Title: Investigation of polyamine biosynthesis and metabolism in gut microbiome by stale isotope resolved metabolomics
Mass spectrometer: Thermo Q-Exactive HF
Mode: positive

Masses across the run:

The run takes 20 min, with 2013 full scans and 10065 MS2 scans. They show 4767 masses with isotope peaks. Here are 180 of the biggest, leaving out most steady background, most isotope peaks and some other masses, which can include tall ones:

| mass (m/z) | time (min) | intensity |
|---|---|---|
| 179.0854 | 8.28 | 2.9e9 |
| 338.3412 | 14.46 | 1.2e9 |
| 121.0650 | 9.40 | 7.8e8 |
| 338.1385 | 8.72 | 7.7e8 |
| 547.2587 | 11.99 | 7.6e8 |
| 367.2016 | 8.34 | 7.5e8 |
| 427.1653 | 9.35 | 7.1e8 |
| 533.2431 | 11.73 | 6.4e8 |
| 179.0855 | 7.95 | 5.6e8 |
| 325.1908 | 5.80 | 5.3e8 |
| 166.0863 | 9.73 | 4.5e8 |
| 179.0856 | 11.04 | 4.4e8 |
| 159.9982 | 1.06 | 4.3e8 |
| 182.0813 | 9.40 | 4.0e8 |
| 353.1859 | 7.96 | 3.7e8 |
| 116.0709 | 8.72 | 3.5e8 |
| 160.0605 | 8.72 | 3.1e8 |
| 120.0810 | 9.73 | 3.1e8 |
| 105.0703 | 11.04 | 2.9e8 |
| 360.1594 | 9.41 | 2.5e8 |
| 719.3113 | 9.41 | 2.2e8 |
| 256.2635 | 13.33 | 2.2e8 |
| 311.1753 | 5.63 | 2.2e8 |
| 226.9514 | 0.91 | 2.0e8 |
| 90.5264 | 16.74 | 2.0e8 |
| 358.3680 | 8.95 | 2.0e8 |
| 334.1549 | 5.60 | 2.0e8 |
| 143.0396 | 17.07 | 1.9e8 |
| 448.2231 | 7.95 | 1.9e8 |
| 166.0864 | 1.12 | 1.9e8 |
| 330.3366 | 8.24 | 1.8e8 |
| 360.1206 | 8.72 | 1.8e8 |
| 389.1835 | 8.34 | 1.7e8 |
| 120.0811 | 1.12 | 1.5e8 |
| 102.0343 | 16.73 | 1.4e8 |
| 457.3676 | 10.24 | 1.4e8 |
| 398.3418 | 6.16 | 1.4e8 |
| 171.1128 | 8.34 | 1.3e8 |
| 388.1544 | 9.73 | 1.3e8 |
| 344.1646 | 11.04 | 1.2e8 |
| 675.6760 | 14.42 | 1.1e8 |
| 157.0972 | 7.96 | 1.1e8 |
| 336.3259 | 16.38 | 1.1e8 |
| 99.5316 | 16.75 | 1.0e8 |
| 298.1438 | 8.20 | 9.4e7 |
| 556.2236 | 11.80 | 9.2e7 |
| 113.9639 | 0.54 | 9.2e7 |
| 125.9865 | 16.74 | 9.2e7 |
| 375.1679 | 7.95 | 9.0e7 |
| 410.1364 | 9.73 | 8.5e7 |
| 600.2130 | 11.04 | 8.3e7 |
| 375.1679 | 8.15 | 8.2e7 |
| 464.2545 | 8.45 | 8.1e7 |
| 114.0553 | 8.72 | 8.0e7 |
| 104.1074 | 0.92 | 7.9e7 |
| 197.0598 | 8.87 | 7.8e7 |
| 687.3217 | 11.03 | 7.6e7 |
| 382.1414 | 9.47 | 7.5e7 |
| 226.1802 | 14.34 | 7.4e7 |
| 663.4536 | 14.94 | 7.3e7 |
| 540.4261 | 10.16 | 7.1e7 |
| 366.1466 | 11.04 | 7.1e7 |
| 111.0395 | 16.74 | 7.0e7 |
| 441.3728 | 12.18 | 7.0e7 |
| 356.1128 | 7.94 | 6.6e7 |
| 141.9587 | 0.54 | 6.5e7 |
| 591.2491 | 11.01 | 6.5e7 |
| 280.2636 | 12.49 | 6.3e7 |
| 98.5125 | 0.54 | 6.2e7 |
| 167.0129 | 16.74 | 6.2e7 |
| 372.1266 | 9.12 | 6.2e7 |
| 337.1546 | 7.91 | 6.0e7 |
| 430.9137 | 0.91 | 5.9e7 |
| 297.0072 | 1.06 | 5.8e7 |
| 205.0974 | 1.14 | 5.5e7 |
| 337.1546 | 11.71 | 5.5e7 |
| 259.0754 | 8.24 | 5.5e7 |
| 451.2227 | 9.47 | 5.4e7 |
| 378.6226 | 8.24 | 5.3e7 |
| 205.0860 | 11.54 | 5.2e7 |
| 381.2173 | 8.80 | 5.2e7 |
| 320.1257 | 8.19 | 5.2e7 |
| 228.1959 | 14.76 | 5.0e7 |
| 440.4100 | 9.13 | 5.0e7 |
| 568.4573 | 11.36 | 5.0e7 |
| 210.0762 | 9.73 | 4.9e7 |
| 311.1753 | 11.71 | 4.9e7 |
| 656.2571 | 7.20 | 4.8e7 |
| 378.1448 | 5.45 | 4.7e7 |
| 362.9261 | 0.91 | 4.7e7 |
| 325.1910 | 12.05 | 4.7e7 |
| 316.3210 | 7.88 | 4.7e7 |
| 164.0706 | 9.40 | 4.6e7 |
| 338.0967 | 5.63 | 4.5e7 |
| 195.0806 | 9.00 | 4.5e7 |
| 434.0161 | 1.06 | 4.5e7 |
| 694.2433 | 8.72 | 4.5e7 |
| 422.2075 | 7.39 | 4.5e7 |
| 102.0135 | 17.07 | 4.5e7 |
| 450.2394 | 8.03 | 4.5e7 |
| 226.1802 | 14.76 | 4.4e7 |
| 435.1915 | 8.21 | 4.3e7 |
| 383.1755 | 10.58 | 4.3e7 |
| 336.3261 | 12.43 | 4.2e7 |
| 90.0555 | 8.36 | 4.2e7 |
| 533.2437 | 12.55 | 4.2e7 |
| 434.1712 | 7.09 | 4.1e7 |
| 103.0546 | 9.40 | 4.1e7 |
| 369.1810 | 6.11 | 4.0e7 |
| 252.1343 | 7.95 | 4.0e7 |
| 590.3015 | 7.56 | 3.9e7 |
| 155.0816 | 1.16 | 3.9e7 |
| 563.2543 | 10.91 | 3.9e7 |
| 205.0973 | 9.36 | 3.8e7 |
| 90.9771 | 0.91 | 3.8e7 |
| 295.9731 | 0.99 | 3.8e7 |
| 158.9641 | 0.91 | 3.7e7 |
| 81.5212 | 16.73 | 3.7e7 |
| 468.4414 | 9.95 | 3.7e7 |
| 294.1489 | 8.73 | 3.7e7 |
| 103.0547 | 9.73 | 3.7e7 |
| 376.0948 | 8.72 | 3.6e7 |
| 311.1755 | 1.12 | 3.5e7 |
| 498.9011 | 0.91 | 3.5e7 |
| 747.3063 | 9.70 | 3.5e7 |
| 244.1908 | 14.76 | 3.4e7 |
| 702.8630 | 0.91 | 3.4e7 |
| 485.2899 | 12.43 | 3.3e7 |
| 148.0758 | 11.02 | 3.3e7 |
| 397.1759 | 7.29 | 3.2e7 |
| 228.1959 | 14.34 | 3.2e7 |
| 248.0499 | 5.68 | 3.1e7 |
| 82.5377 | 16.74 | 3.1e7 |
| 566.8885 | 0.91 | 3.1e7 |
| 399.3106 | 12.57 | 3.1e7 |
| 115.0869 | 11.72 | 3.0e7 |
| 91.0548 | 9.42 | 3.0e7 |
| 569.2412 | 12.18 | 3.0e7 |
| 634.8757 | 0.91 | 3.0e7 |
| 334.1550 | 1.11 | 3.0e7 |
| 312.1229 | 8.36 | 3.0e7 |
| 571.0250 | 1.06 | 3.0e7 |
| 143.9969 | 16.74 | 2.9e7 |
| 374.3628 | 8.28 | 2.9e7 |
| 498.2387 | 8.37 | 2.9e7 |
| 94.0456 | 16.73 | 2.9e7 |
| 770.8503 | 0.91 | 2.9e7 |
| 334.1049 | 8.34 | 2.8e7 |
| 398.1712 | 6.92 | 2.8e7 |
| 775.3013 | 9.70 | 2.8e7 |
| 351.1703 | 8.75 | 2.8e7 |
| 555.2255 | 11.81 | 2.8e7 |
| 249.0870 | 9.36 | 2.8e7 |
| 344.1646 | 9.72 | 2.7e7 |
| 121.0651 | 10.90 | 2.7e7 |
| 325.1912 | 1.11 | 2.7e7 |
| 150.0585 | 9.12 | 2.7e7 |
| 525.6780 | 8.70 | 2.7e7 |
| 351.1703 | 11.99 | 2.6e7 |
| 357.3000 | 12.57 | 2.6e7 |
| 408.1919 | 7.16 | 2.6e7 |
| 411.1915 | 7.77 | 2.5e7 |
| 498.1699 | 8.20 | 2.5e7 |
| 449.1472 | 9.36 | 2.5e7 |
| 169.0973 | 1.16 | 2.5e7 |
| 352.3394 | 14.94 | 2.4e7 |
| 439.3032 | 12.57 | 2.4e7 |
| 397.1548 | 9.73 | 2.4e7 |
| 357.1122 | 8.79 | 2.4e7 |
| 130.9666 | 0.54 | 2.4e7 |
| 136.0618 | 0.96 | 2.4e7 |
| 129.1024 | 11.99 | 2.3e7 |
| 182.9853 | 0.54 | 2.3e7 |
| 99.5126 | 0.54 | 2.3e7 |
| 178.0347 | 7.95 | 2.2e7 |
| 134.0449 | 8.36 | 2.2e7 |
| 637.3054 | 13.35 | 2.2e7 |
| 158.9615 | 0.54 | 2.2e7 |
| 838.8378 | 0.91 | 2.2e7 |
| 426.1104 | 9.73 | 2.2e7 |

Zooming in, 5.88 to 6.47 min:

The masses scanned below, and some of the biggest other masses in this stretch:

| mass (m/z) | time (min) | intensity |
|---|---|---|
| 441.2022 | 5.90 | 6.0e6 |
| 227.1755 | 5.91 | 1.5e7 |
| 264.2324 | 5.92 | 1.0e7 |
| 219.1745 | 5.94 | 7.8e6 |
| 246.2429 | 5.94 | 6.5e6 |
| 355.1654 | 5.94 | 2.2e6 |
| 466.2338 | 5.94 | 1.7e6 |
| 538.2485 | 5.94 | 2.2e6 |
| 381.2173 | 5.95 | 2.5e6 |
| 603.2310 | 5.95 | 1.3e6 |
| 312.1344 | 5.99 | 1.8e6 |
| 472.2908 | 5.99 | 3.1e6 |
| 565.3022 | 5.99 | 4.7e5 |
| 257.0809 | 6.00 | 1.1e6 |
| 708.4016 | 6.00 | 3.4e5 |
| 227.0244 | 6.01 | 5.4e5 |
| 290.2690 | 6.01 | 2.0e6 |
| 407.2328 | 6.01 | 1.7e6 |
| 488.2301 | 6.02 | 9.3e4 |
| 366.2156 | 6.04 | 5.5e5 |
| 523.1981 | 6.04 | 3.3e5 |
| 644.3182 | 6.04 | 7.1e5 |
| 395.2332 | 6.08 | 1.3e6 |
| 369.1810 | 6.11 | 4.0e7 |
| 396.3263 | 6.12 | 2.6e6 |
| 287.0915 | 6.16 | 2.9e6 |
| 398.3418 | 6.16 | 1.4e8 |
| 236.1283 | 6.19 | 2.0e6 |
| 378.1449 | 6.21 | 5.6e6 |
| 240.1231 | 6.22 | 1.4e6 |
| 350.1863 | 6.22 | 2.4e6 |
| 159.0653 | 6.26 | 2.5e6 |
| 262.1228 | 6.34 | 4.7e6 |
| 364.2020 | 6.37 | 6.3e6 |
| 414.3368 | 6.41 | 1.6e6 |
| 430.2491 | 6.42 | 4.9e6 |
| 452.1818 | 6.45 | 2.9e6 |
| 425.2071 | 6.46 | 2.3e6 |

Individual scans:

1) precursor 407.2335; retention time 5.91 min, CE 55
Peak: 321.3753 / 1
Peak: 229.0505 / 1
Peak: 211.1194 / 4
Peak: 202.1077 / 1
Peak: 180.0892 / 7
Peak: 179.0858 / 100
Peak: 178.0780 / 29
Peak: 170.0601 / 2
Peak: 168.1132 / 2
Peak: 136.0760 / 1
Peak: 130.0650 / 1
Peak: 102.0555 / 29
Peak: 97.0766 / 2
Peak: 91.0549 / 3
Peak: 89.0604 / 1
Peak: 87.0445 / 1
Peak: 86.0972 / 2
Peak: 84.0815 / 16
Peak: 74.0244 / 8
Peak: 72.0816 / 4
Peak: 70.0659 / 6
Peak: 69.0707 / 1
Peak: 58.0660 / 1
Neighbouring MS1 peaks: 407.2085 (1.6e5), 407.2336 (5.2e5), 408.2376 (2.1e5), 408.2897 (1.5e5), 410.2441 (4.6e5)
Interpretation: Low-mass fragments fit 102.0555 C4H8NO2+, 84.0815 C5H10N+, 74.0244 C2H4NO2+. Often a marker: 84.0815 (lysine or pipecolate immonium); isomers are possible.

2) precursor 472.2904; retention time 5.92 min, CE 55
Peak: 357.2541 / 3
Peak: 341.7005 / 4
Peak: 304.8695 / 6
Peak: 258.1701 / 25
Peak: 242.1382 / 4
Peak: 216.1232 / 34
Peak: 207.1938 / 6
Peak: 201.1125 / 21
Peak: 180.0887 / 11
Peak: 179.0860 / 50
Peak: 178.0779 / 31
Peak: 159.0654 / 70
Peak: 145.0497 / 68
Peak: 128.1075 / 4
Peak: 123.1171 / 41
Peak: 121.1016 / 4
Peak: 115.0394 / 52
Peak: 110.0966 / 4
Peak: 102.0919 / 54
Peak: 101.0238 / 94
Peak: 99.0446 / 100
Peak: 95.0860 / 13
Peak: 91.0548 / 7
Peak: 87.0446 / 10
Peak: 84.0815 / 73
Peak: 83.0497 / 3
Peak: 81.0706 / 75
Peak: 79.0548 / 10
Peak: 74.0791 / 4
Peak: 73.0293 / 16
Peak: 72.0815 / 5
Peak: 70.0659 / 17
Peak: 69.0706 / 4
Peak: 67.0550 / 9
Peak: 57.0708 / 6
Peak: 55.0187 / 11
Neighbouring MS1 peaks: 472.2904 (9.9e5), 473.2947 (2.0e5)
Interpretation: Tentative composition C24H42NO8+. Estimated probability 0.61.
Peak assignments: 55.0187: C3H3O+; 57.0708: C4H9+; 67.0550: C5H7+; 70.0659: C4H8N+; 72.0815: C4H10N+; 73.0293: C3H5O2+; 79.0548: C6H7+; 81.0706: C6H9+; 84.0815: C5H10N+; 87.0446: C4H7O2+; 91.0548: C7H7+; 95.0860: C7H11+; 99.0446: C5H7O2+; 101.0238: C4H5O3+; 102.0919: C5H12NO+; 115.0394: C5H7O3+; 123.1171: C9H15+; 145.0497: C6H9O4+; 159.0654: C7H11O4+; 178.0779: C14H10+•; 179.0860: C14H11+; 201.1125: C10H17O4+; 216.1232: C10H18NO4+; 258.1701: C13H24NO4+

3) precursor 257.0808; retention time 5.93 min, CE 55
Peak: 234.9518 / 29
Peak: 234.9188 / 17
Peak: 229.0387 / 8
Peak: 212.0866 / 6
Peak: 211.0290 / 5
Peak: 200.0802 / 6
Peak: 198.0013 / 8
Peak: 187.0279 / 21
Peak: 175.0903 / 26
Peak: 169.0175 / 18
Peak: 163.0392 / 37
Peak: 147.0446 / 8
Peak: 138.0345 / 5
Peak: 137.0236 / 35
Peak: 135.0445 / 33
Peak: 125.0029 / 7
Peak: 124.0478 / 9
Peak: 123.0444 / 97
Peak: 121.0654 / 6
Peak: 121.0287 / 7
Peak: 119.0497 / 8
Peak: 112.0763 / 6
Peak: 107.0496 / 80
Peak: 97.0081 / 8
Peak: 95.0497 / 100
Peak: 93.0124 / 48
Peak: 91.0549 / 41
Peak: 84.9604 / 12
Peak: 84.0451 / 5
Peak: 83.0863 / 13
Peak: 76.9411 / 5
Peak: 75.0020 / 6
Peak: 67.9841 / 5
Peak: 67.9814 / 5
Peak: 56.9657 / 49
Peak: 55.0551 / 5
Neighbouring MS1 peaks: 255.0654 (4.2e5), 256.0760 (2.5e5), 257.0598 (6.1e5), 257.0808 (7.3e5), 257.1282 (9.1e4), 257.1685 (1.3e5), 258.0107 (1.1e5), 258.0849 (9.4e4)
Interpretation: Formula candidates: C15H13O4+, score 0.91. Top candidate: [M+H]+ of C15H12O4. If C15H13O4+: assigned product ions: 163.0392 C9H7O3+, 147.0446 C9H7O2+, 137.0236 C7H5O3+, 135.0445 C8H7O2+, 123.0444 C7H7O2+, 121.0654 C8H9O+, 121.0287 C7H5O2+, 119.0497 C8H7O+, 107.0496 C7H7O+, 95.0497 C6H7O+, 91.0549 C7H7+, 55.0551 C4H7+. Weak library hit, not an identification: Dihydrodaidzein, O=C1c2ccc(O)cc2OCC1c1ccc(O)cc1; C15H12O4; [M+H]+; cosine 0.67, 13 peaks. The spectrum may be mixed.

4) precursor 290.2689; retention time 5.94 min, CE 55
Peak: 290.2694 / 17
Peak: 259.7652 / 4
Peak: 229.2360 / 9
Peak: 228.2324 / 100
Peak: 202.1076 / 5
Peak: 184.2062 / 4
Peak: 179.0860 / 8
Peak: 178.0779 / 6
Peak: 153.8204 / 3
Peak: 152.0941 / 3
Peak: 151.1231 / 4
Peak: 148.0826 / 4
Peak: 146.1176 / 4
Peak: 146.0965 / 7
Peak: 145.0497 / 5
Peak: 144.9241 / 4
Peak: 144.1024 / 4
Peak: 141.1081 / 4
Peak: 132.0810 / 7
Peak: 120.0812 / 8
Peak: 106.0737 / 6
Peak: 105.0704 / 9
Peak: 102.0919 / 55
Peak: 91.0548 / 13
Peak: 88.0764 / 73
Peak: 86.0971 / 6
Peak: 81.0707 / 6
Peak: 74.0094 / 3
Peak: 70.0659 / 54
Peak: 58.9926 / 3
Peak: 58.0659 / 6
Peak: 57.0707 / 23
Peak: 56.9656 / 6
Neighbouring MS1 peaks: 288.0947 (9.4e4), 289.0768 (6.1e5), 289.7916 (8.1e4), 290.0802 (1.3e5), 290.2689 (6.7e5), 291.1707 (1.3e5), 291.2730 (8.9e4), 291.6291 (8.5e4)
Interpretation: [M+H]+ of C16H35NO3; a weak lead is 2-[decyl-[2-(2-hydroxyethoxy)ethyl]amino]ethanol, CCCCCCCCCCN(CCO)CCOCCO or something close to it. Estimated probability 0.65. Class: Organonitrogen compounds.
Peak assignments: 57.0707: C4H9+; 58.0659: C3H8N+; 70.0659: C4H8N+; 81.0707: C6H9+; 86.0971: C5H12N+; 88.0764: C4H10NO+; 91.0548: C7H7+; 102.0919: C5H12NO+; 105.0704: C8H9+; 144.1024: C7H14NO2+; 146.1176: C7H16NO2+; 228.2324: C14H30NO+; 290.2694: C16H36NO3+ precursor

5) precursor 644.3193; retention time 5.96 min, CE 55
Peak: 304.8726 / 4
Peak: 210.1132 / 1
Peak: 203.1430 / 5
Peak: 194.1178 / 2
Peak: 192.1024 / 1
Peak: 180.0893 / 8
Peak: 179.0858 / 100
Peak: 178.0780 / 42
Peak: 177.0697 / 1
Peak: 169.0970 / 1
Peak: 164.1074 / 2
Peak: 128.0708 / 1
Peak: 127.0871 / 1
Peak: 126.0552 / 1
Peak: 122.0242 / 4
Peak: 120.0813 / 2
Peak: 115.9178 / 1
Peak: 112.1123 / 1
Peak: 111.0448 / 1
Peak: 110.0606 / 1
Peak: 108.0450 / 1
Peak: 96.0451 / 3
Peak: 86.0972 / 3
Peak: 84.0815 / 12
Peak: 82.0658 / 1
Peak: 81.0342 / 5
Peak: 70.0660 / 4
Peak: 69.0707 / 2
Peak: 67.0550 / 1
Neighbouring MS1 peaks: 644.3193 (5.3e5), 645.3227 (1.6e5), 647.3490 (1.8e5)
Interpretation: Low-mass fragments fit 84.0815 C5H10N+, 81.0342 C5H5O+.

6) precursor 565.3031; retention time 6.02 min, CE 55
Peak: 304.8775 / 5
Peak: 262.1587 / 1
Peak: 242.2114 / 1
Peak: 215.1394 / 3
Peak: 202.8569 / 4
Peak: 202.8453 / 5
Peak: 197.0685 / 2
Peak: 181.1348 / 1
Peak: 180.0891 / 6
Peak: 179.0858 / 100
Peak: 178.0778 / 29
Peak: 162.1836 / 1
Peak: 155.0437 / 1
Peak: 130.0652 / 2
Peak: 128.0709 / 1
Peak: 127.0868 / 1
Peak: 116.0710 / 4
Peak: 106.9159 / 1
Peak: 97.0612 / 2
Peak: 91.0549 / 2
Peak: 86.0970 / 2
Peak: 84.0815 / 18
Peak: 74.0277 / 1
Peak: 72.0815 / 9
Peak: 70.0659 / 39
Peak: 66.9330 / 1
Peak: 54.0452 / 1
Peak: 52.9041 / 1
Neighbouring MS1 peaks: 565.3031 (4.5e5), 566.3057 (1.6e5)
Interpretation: Low-mass fragments fit 84.0815 C5H10N+, 72.0815 C4H10N+, 70.0659 C4H8N+. Often a marker: 84.0815 (lysine or pipecolate immonium), 70.0659 (proline immonium); isomers are possible.

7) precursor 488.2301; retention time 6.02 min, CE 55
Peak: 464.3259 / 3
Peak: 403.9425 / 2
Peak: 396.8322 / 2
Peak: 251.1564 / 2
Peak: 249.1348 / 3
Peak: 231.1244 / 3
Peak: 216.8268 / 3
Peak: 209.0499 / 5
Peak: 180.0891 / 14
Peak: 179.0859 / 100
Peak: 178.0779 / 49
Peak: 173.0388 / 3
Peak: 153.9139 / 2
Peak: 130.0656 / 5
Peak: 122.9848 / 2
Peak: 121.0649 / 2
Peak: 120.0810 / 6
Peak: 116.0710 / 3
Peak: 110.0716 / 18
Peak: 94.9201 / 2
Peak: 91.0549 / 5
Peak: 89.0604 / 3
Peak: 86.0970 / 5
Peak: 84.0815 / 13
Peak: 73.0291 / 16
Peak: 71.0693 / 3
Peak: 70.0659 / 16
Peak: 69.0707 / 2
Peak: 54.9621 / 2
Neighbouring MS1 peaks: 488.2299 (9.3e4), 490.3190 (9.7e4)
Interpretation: Low-mass fragments fit 130.0656 C9H8N+, 120.0810 C8H10N+, 110.0716 C5H8N3+, 86.0970 C5H12N+, 84.0815 C5H10N+, 73.0291 C3H5O2+, 70.0659 C4H8N+. Often a marker: 110.0716 (histidine immonium), 70.0659 (proline immonium); isomers are possible.

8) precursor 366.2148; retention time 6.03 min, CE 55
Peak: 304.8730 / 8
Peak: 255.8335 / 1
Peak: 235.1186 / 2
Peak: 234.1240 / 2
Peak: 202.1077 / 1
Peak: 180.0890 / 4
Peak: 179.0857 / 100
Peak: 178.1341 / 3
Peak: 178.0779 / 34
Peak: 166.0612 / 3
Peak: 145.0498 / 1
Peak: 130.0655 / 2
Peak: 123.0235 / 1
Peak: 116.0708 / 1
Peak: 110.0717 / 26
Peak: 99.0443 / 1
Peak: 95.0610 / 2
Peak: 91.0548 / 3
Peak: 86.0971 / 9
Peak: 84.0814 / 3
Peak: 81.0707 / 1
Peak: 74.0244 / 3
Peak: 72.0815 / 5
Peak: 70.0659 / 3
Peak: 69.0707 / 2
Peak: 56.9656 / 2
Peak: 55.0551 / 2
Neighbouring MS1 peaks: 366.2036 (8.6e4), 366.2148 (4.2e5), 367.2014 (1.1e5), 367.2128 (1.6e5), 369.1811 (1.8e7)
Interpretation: Low-mass fragments fit 110.0717 C5H8N3+, 86.0971 C5H12N+. Often a marker: 110.0717 (histidine immonium); isomers are possible.

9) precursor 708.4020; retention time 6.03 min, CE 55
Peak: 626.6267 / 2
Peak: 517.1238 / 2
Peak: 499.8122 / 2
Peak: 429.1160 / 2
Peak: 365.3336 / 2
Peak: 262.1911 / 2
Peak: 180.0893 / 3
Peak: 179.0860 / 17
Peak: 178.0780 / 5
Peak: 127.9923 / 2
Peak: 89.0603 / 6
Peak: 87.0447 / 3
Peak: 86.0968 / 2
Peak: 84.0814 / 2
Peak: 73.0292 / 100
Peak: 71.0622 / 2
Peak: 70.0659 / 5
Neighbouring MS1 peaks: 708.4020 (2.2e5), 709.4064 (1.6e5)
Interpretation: Low-mass fragments fit 89.0603 C4H9O2+, 73.0292 C3H5O2+, 70.0659 C4H8N+.

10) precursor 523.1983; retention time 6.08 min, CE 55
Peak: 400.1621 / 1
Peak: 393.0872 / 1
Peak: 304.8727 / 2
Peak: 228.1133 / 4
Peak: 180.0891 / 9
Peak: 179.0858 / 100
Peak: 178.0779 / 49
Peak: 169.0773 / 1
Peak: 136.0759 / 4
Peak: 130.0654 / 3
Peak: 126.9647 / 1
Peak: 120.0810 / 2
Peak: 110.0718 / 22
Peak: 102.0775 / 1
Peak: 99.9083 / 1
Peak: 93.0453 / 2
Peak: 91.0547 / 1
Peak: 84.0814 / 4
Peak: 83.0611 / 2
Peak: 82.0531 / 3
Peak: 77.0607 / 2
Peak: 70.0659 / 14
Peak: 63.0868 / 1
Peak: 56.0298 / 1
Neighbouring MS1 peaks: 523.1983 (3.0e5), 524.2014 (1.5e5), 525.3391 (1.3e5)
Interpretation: Low-mass fragments fit 110.0718 C5H8N3+, 70.0659 C4H8N+. Often a marker: 110.0718 (histidine immonium); isomers are possible.

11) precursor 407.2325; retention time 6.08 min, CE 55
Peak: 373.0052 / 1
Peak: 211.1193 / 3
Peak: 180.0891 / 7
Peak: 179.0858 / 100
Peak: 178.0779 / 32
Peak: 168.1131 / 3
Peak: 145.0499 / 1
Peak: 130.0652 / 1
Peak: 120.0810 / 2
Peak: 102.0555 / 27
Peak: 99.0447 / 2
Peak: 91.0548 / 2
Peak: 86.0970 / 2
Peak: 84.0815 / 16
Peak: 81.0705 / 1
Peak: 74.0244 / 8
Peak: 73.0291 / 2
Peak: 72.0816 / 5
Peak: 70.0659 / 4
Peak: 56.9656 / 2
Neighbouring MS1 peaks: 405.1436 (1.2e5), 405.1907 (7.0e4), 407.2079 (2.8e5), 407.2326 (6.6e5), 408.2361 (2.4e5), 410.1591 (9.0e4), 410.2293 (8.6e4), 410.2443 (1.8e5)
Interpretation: Low-mass fragments fit 102.0555 C4H8NO2+, 84.0815 C5H10N+, 74.0244 C2H4NO2+, 72.0816 C4H10N+. Often a marker: 84.0815 (lysine or pipecolate immonium); isomers are possible. Formula candidates: C25H31N2O3+, score 0.34; C17H35N4O5S+, score 0.08.

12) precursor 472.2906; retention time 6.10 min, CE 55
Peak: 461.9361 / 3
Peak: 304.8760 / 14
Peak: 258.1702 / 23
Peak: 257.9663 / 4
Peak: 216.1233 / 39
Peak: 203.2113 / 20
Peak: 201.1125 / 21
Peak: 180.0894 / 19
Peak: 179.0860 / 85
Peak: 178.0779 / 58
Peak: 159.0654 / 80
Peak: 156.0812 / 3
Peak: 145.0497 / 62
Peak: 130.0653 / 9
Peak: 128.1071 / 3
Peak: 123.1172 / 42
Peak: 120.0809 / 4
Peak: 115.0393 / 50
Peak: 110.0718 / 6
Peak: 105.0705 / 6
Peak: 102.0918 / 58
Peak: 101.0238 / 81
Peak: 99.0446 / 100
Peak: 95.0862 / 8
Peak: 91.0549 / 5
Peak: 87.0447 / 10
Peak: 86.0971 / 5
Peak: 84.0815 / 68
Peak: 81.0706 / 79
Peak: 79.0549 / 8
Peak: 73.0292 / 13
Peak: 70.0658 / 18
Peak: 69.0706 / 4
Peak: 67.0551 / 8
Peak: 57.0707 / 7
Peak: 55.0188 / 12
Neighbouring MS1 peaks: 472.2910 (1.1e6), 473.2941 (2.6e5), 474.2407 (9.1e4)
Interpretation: Tentative composition C24H42NO8+. Estimated probability 0.61.
Peak assignments: 55.0188: C3H3O+; 57.0707: C4H9+; 67.0551: C5H7+; 70.0658: C4H8N+; 73.0292: C3H5O2+; 79.0549: C6H7+; 81.0706: C6H9+; 84.0815: C5H10N+; 86.0971: C5H12N+; 87.0447: C4H7O2+; 91.0549: C7H7+; 95.0862: C7H11+; 99.0446: C5H7O2+; 101.0238: C4H5O3+; 102.0918: C5H12NO+; 105.0705: C8H9+; 115.0393: C5H7O3+; 120.0809: C8H10N+; 123.1172: C9H15+; 130.0653: C9H8N+; 145.0497: C6H9O4+; 159.0654: C7H11O4+; 178.0779: C14H10+•; 179.0860: C14H11+; 201.1125: C10H17O4+; 216.1233: C10H18NO4+; 258.1702: C13H24NO4+

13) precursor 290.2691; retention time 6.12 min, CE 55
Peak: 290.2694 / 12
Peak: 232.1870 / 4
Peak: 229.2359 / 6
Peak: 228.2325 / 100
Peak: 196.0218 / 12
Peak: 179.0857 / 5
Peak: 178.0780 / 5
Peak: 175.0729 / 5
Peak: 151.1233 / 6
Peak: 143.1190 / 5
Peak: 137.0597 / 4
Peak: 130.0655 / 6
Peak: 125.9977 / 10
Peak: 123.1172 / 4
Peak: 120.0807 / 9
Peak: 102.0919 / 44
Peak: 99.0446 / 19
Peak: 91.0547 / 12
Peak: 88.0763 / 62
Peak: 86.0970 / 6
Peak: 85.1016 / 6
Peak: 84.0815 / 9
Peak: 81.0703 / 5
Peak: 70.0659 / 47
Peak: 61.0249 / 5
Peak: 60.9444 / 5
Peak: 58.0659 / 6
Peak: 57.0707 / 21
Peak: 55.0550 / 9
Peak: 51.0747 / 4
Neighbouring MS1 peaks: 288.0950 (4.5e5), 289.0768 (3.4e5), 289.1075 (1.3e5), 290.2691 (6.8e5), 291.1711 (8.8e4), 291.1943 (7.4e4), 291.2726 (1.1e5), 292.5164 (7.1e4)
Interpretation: [M+H]+ of C16H35NO3; a weak lead is 2-[decyl-[2-(2-hydroxyethoxy)ethyl]amino]ethanol, CCCCCCCCCCN(CCO)CCOCCO or something close to it. Estimated probability 0.64. Class: Organonitrogen compounds.
Peak assignments: 55.0550: C4H7+; 57.0707: C4H9+; 58.0659: C3H8N+; 70.0659: C4H8N+; 81.0703: C6H9+; 84.0815: C5H10N+; 85.1016: C6H13+; 86.0970: C5H12N+; 88.0763: C4H10NO+; 91.0547: C7H7+; 99.0446: C5H7O2+; 102.0919: C5H12NO+; 123.1172: C9H15+; 228.2325: C14H30NO+; 290.2694: C16H36NO3+ precursor

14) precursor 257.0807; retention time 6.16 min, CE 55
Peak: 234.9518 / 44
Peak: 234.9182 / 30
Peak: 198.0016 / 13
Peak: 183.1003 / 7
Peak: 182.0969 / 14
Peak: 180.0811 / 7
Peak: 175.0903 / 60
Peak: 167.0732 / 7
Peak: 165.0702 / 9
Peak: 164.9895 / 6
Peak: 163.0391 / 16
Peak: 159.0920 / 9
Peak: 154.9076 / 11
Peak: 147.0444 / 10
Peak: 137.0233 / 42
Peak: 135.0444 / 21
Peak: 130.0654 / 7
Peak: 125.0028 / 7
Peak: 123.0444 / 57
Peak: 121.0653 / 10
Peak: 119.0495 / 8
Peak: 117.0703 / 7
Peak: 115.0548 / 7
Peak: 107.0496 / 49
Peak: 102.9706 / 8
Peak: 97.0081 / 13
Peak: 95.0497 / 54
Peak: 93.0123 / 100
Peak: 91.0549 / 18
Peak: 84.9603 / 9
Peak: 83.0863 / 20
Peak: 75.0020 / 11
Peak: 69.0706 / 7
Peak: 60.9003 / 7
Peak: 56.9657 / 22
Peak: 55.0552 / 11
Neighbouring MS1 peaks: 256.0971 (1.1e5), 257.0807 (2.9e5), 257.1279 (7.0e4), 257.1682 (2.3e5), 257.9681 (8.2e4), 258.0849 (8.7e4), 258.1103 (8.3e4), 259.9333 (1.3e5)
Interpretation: Ion formula C15H13O4+; adduct and structure open. The spectrum may be mixed.

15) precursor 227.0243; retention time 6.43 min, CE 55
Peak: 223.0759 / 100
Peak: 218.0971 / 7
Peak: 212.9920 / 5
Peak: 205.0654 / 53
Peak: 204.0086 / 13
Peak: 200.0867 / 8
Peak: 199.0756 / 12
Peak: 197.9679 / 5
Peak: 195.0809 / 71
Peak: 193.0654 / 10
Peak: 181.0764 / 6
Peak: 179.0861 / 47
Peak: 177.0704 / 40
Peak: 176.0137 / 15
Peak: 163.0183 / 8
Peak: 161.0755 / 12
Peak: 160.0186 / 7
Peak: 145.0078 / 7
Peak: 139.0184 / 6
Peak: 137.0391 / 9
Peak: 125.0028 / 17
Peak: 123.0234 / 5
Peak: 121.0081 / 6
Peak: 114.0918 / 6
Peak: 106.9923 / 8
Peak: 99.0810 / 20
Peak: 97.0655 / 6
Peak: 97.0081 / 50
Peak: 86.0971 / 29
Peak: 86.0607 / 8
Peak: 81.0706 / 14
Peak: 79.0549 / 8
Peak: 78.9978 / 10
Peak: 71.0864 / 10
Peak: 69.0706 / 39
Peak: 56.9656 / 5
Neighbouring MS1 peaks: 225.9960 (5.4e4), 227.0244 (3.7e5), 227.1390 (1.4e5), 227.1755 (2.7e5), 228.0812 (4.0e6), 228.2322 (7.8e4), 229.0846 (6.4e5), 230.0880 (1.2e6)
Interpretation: Low-mass fragments fit 79.0549 C6H7+, 69.0706 C5H9+. The spectrum may be mixed.

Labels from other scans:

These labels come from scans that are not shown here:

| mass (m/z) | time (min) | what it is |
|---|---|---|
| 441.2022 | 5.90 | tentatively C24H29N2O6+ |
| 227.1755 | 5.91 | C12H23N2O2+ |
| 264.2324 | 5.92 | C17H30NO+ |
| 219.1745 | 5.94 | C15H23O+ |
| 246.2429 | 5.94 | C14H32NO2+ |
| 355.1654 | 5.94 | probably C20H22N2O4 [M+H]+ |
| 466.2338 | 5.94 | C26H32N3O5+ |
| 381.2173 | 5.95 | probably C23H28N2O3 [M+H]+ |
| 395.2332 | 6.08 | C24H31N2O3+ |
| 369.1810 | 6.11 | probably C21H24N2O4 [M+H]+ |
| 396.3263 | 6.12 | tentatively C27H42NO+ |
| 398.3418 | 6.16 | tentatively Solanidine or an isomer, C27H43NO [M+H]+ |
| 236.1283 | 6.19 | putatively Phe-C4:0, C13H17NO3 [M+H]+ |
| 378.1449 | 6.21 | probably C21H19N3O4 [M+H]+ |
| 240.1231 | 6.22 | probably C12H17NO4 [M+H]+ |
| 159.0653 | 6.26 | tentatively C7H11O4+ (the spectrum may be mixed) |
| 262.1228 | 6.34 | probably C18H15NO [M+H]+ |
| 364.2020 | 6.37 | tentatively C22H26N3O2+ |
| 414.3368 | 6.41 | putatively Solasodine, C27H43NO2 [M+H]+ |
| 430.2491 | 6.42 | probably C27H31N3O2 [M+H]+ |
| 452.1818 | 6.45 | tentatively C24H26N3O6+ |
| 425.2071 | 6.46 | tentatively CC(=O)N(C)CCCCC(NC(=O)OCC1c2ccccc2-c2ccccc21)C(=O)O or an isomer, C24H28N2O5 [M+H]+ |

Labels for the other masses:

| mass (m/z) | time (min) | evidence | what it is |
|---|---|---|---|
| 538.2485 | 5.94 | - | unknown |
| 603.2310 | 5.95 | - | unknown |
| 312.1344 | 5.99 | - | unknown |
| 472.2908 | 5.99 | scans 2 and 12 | tentatively C24H42NO8+ |
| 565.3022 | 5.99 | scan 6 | unknown |
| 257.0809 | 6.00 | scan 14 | probably C15H13O4+ (the spectrum may be mixed) |
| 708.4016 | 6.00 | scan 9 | unknown |
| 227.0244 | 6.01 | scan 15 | unknown |
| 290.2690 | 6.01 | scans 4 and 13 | tentatively 2-[decyl-[2-(2-hydroxyethoxy)ethyl]amino]ethanol or an isomer, C16H35NO3 [M+H]+, usually a lab contaminant |
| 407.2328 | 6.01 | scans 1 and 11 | unknown |
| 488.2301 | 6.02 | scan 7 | unknown |
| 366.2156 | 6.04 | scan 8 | unknown |
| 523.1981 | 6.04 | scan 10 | unknown |
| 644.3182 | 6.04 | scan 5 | unknown |
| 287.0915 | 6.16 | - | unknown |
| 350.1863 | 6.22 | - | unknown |